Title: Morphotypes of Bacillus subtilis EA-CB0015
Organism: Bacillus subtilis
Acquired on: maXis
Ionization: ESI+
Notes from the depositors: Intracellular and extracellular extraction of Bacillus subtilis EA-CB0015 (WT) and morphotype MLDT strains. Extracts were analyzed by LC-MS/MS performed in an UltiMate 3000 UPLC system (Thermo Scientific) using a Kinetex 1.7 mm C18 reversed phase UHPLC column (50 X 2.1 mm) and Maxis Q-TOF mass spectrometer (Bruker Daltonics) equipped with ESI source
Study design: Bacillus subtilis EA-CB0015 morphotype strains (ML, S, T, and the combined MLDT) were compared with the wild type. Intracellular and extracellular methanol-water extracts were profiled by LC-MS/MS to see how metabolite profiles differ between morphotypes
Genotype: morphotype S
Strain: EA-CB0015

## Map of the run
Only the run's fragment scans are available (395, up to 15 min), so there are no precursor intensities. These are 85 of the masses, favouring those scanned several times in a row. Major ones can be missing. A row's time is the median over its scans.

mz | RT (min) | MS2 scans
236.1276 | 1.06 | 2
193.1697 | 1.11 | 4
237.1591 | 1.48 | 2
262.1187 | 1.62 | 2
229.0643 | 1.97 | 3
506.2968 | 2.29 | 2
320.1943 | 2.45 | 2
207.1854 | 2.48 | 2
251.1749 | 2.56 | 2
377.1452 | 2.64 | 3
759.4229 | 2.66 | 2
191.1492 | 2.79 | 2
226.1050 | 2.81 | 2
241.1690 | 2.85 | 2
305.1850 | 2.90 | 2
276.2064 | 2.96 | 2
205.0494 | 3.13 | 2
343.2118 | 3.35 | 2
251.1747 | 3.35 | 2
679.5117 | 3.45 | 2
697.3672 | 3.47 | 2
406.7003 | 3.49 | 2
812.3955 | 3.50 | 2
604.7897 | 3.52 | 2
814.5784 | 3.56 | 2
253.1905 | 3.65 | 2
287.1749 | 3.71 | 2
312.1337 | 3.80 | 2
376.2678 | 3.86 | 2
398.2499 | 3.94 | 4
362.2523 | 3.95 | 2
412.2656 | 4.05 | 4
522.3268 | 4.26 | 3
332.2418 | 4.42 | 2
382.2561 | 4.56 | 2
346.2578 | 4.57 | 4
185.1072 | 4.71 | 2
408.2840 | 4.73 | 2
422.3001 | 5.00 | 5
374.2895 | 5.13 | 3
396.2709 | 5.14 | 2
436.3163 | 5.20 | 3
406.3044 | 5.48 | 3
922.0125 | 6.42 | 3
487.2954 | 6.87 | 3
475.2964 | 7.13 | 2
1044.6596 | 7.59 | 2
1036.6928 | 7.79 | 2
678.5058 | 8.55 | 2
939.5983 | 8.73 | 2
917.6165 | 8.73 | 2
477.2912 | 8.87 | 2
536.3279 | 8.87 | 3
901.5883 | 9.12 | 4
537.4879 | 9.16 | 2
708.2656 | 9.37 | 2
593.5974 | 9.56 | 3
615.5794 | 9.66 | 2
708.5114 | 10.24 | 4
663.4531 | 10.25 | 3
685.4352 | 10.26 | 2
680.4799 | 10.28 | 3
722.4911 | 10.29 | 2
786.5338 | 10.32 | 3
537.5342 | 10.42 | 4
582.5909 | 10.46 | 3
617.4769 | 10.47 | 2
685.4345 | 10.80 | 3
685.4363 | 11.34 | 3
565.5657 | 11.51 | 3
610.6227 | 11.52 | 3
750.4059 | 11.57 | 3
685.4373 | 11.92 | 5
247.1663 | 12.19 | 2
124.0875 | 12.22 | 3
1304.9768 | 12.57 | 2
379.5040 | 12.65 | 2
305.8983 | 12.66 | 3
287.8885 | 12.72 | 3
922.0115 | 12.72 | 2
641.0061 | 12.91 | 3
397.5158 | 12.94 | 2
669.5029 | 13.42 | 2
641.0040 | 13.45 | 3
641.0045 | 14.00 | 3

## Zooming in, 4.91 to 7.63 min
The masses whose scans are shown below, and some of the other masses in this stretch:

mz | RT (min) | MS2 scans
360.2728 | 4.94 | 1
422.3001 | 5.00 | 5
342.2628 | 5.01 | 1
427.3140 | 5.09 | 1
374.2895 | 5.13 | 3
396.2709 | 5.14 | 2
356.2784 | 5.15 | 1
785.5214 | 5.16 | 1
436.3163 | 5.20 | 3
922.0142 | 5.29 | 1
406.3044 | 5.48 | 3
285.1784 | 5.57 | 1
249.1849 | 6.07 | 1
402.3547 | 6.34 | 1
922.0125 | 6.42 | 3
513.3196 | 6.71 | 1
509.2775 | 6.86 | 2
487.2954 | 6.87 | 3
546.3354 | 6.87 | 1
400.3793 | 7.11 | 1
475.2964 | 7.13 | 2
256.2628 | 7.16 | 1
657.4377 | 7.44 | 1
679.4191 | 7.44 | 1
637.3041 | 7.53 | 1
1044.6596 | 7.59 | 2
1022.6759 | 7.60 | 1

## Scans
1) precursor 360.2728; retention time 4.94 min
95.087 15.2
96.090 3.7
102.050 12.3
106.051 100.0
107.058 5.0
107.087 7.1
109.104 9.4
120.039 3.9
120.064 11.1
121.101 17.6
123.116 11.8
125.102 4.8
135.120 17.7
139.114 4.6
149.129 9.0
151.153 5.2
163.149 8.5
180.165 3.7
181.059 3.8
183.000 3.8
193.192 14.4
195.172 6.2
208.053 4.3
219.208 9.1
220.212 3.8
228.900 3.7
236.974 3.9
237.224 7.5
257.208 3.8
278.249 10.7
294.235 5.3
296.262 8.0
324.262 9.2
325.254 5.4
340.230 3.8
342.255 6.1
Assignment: Ion formula C19H38NO5+; adduct and structure open.
Peaks: 106.051 = C3H8NO3+ | 121.101 = C9H13+ | 123.116 = C9H15+ | 163.149 = C12H19+ | 278.249 = C18H32NO+

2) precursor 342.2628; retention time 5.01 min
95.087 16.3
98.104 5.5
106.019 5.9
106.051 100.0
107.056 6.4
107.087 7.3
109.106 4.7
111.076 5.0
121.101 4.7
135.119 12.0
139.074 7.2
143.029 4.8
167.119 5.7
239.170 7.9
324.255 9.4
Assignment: Ion formula C19H36NO4+; adduct and structure open. This scan alone may not settle the call.
Peaks: 95.087 = C7H11+ | 106.051 = C3H8NO3+ | 107.087 = C8H11+ | 121.101 = C9H13+ | 324.255 = C19H34NO3+ loss of H2O

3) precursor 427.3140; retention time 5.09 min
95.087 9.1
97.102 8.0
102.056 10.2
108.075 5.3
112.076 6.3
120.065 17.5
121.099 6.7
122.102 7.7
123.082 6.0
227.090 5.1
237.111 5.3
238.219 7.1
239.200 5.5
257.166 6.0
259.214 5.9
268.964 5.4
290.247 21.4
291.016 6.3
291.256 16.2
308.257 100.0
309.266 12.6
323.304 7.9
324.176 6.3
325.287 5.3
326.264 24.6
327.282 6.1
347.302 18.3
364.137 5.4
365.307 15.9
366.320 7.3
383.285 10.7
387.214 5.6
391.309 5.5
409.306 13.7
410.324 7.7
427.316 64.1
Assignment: Candidate ion formulas, none certain: C23H43N2O5+ 0.34. Mass differences fit H2O to 409.306. Small ions: 120.065 C4H10NO3+, 102.056 C4H8NO2+, 97.102 C7H13+, 95.087 C7H11+.

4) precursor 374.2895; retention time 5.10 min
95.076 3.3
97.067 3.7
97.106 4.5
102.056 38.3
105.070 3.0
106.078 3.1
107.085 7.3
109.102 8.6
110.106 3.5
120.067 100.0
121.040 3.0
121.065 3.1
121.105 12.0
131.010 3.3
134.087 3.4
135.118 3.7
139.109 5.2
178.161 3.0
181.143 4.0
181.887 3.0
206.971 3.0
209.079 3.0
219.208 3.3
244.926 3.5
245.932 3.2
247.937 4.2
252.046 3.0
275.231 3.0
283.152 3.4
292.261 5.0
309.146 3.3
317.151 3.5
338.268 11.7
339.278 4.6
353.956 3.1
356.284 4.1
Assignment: Ion C20H40NO5+, likely [M+H]+ of C20H39NO5; structure open. Class: Carboxylic acids and derivatives.
Peaks: 102.056 = C4H8NO2+ | 107.085 = C8H11+ | 109.102 = C8H13+ | 120.067 = C4H10NO3+ | 338.268 = C20H36NO3+ loss of 2 H2O

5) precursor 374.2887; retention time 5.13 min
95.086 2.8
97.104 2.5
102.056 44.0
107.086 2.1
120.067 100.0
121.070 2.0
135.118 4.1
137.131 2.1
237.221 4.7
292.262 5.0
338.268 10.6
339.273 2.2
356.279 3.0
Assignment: Ion C20H40NO5+, likely [M+H]+ of C20H39NO5; structure open. Class: Carboxylic acids and derivatives.
Peaks: 102.056 = C4H8NO2+ | 120.067 = C4H10NO3+ | 135.118 = C10H15+ | 237.221 = C16H29O+ | 292.262 = C19H34NO+ | 338.268 = C20H36NO3+ loss of 2 H2O

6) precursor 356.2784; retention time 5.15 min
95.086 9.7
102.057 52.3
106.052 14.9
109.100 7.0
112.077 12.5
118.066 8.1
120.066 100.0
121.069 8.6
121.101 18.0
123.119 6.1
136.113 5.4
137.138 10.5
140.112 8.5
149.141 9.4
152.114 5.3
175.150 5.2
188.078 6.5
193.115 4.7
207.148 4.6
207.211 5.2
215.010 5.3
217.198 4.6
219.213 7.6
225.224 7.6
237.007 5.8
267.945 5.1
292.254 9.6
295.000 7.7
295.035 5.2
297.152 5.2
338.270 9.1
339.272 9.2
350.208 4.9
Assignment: Appears at about the same time as scan 4, and the two masses fit one molecule, C20H39NO5, as [M+H]+ there and [M+H-H2O]+ here. That would make the ion C20H38NO4+.
Peaks: 95.086 = C7H11+ | 106.052 = C3H8NO3+ | 109.100 = C8H13+ | 112.077 = C6H10NO+ | 118.066 = C8H8N+ | 120.066 = C4H10NO3+ | 121.101 = C9H13+ | 136.113 = C9H14N+ | 175.150 = C13H19+ | 207.211 = C15H27+ | 219.213 = C16H27+ | 225.224 = C15H29O+ | 338.270 = C20H36NO3+ loss of H2O

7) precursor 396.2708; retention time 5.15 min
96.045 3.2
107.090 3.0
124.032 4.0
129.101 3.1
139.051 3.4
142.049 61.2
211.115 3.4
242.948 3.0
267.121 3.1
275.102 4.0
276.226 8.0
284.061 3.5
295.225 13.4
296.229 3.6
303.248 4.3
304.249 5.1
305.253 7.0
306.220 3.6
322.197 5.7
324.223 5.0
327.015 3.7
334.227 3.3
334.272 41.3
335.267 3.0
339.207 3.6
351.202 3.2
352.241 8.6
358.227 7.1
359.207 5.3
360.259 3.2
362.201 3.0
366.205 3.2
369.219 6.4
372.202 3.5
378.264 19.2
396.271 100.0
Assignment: Elutes with scan 4, and together they fit one molecule, C20H39NO5, as [M+H]+ there and [M+Na]+ here. That would make the ion C20H39NNaO5+.
Peaks: 96.045 = C5H6NO+ | 267.121 = C12H20NaO5+ | 295.225 = C16H32NaO3+ | 304.249 = C16H34NO4+ loss of C4H5NaO | 322.197 = C16H29NNaO4+ loss of C4H10O | 334.272 = C19H37NNaO2+ loss of CH2O3 | 378.264 = C20H37NNaO4+ loss of H2O | 396.271 = C20H39NNaO5+ precursor

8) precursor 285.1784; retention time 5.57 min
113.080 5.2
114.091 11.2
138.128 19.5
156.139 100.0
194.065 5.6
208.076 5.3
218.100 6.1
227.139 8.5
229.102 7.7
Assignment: Candidate ion formulas, none certain: C14H25N2O4+ 0.20.

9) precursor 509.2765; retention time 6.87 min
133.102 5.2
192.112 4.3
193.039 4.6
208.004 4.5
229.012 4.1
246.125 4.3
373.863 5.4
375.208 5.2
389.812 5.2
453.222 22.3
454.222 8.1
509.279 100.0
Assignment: Ion formula probably C29H43NaO4P+. Another ion of the same compound would help confirm this.

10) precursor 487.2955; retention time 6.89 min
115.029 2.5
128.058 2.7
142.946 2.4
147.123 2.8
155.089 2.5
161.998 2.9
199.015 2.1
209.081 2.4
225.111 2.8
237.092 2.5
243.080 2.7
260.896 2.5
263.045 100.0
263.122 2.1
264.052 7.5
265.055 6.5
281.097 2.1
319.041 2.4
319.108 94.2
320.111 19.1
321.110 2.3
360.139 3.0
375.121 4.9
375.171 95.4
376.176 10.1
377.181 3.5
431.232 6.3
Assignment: Tentatively CC(C)(C)c1cc2c(c(C(C)(C)C)c1)OP(=O)(O)Oc1c(cc(C(C)(C)C)cc1C(C)(C)C)C2 (C29H43O4P, [M+H]+).
Peaks: 263.045 = C13H12O4P+ | 319.108 = C17H20O4P+ | 375.171 = C21H28O4P+ | 431.232 = C25H36O4P+ loss of C4H8
Possible structures for C29H43O4P [M+H]+ (probability): 0.57 CC(C)(C)c1cc2c(c(C(C)(C)C)c1)OP(=O)(O)Oc1c(cc(C(C)(C)C)cc1C(C)(C)C)C2 | 0.43 other

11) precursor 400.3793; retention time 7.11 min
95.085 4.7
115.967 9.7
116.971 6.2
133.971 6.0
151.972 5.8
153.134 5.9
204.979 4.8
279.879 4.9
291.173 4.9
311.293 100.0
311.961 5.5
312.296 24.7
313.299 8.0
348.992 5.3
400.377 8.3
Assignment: Ion formula probably C24H50NO3+.
Peaks: 95.085 = C7H11+ | 311.293 = C20H39O2+ loss of C4H11NO | 400.377 = C24H50NO3+ precursor
Possible structures for C24H50NO3 [M]+ (probability): 0.42 2-hydroxyethyl-dimethyl-(2-octadecanoyloxyethyl)azanium, CCCCCCCCCCCCCCCCCC(=O)OCC[N+](C)(C)CCO | 0.58 other

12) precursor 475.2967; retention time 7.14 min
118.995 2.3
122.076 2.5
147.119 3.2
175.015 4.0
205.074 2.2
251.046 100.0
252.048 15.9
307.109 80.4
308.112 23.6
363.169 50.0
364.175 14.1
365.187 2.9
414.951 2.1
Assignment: Ion C28H44O4P+, likely [M+H]+ of C28H43O4P; structure open. Class: Organic phosphoric acids and derivatives.
Peaks: 251.046 = C12H12O4P+ | 307.109 = C16H20O4P+

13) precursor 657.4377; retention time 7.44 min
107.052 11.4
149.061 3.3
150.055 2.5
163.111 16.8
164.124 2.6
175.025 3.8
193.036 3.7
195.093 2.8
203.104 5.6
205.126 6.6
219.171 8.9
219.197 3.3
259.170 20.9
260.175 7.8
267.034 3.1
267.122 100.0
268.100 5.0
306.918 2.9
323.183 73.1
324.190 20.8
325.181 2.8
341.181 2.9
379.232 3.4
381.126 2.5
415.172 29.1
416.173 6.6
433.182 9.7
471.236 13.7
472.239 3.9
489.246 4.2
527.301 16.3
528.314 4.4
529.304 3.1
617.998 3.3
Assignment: Tentatively CC(C)(C)c1cc(CCC(=O)OCC(CO)(CO)COC(=O)CCc2cc(C(C)(C)C)c(O)c(C(C)(C)C)c2)cc(C(C)(C)C)c1O (C39H60O8, [M+H]+). Class: Benzene and substituted derivatives.
Peaks: 163.111 = C11H15O+ | 259.170 = C17H23O2+ | 267.122 = C14H19O5+ | 323.183 = C25H23+ | 471.236 = C27H35O7+ | 489.246 = C27H37O8+ | 527.301 = C31H43O7+
Possible structures for C39H60O8 [M+H]+ (probability): 0.62 CC(C)(C)c1cc(CCC(=O)OCC(CO)(CO)COC(=O)CCc2cc(C(C)(C)C)c(O)c(C(C)(C)C)c2)cc(C(C)(C)C)c1O | 0.07 CC(C)(C)c1cc(CCC(=O)OCC(C)(COC(=O)CCc2cc(C(C)(C)C)c(O)c(C(C)(C)C)c2)C(O)O)cc(C(C)(C)C)c1O | 0.31 other

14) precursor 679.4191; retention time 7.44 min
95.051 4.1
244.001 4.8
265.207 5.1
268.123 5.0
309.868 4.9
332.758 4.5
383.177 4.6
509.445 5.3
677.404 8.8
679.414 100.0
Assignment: Elutes with scan 13, and together they fit one molecule, C39H60O8, as [M+H]+ there and [M+Na]+ here. The ion is then C39H60NaO8+.

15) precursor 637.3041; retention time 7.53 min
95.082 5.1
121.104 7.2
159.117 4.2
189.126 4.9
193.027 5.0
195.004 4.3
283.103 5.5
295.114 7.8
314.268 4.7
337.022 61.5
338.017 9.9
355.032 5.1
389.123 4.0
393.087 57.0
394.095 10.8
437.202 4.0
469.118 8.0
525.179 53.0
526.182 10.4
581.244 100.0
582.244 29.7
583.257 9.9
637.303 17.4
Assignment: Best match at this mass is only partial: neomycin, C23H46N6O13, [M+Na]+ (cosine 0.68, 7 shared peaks). Mass differences fit C4H8 to 581.244.

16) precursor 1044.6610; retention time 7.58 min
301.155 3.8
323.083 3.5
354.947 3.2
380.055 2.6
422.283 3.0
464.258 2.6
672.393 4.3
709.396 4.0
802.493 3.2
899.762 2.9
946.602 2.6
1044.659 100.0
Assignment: Tentatively Surfactin B, CC(C)CCCCCCCCC1CC(=O)NC(CCC(=O)O)C(=O)NC(CC(C)C)C(=O)NC(CC(C)C)C(=O)NC(C(C)C)C(=O)NC(CC(=O)O)C(=O)NC(CC(C)C)C(=O)NC(CC(C)C)C(=O)O1 or a related isomer (C52H91N7O13, [M+Na]+). This scan alone may not settle the call.
Possible structures for C52H91N7O13 [M+Na]+ (probability): 0.29 Surfactin B, CC(C)CCCCCCCCC1CC(=O)NC(CCC(=O)O)C(=O)NC(CC(C)C)C(=O)NC(CC(C)C)C(=O)NC(C(C)C)C(=O)NC(CC(=O)O)C(=O)NC(CC(C)C)C(=O)NC(CC(C)C)C(=O)O1 | 0.03 Surfactin, CCCCCCCCCCCC1CC(=O)NC(CCC(=O)O)C(=O)NC(CC(C)C)C(=O)NC(CC(C)C)C(=O)NC(C(C)C)C(=O)NC(CC(=O)O)C(=O)NC(CC(C)C)C(=O)NC(CC(C)C)C(=O)O1 | 0.68 other

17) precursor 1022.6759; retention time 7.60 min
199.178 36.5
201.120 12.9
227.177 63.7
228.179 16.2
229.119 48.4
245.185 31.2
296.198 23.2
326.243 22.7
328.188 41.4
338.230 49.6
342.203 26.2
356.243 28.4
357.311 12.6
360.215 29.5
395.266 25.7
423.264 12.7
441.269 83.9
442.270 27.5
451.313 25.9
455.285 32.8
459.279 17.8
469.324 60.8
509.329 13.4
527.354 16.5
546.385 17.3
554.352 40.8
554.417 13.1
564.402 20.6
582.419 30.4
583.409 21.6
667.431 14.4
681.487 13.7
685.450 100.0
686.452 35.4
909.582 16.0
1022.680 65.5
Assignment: Appears at about the same time as scan 16, and the two masses fit one molecule, C52H91N7O13, as [M+Na]+ there and [M+H]+ here. C52H91N7O13, [M+H]+: Surfactin B or an isomer (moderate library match). CC(C)CCCCCCCCC1CC(=O)NC(CCC(=O)O)C(=O)NC(CC(C)C)C(=O)NC(CC(C)C)C(=O)NC(C(C)C)C(=O)NC(CC(=O)O)C(=O)NC(CC(C)C)C(=O)NC(CC(C)C)C(=O)O1 Branching and double-bond position are not determined by this spectrum. Compound class: Organic acids and derivatives > Peptidomimetics.
Peaks: 227.177 = C12H23N2O2+ | 245.185 = C12H25N2O3+ | 1022.680 = C52H92N7O13+ precursor

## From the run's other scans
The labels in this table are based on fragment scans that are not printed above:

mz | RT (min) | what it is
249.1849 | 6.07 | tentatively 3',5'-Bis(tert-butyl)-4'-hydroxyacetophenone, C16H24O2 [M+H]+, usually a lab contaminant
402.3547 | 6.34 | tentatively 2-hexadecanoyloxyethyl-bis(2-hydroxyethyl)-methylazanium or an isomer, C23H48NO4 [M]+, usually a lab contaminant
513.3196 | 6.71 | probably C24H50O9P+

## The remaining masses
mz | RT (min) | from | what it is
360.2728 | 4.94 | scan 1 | C19H38NO5+
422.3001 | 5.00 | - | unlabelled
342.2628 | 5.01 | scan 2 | probably C19H36NO4+
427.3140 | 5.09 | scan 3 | unlabelled
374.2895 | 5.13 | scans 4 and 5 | probably C20H39NO5 [M+H]+
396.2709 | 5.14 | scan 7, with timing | probably [M+Na]+ of the molecule that gives 374.2895 (C20H39NO5)
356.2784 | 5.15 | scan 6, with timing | probably [M+H-H2O]+ of the molecule that gives 374.2895 (C20H39NO5)
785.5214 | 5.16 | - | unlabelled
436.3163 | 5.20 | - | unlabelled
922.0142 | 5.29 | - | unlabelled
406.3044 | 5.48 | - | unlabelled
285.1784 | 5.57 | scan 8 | unlabelled
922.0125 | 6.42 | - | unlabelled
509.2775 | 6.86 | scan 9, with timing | probably [M+Na]+ of the molecule that gives 487.2954 (C29H43O4P), usually a lab contaminant
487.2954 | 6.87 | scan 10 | tentatively CC(C)(C)c1cc2c(c(C(C)(C)C)c1)OP(=O)(O)Oc1c(cc(C(C)(C)C)cc1C(C)(C)C)C2, C29H43O4P [M+H]+, usually a lab contaminant
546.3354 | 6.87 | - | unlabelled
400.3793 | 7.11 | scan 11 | tentatively C24H50NO3+
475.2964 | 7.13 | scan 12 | probably C28H43O4P [M+H]+
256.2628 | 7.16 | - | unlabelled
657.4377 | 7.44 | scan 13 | tentatively CC(C)(C)c1cc(CCC(=O)OCC(CO)(CO)COC(=O)CCc2cc(C(C)(C)C)c(O)c(C(C)(C)C)c2)cc(C(C)(C)C)c1O, C39H60O8 [M+H]+, usually a lab contaminant
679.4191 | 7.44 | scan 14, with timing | probably [M+Na]+ of the molecule that gives 657.4377 (C39H60O8), usually a lab contaminant
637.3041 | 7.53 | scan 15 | unlabelled
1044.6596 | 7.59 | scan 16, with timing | probably [M+Na]+ of the molecule that gives 1022.6759 (tentatively Surfactin B or an isomer)
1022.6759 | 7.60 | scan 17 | tentatively Surfactin B or an isomer, C52H91N7O13 [M+H]+

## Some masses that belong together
- At 5.13 min, 3 masses probably come from one molecule, C20H39NO5: 374.2895 [M+H]+, 396.2709 [M+Na]+ and 356.2784 [M+H-H2O]+.
- At 6.87 min, 2 masses probably come from one molecule, tentatively CC(C)(C)c1cc2c(c(C(C)(C)C)c1)OP(=O)(O)Oc1c(cc(C(C)(C)C)cc1C(C)(C)C)C2 (C29H43O4P), usually a lab contaminant: 487.2954 [M+H]+ and 509.2775 [M+Na]+.
- At 7.44 min, 2 masses probably come from one molecule, tentatively CC(C)(C)c1cc(CCC(=O)OCC(CO)(CO)COC(=O)CCc2cc(C(C)(C)C)c(O)c(C(C)(C)C)c2)cc(C(C)(C)C)c1O (C39H60O8), usually a lab contaminant: 657.4377 [M+H]+ and 679.4191 [M+Na]+.
- At 7.60 min, 2 masses probably come from one molecule, tentatively Surfactin B or an isomer (C52H91N7O13): 1022.6759 [M+H]+ and 1044.6596 [M+Na]+.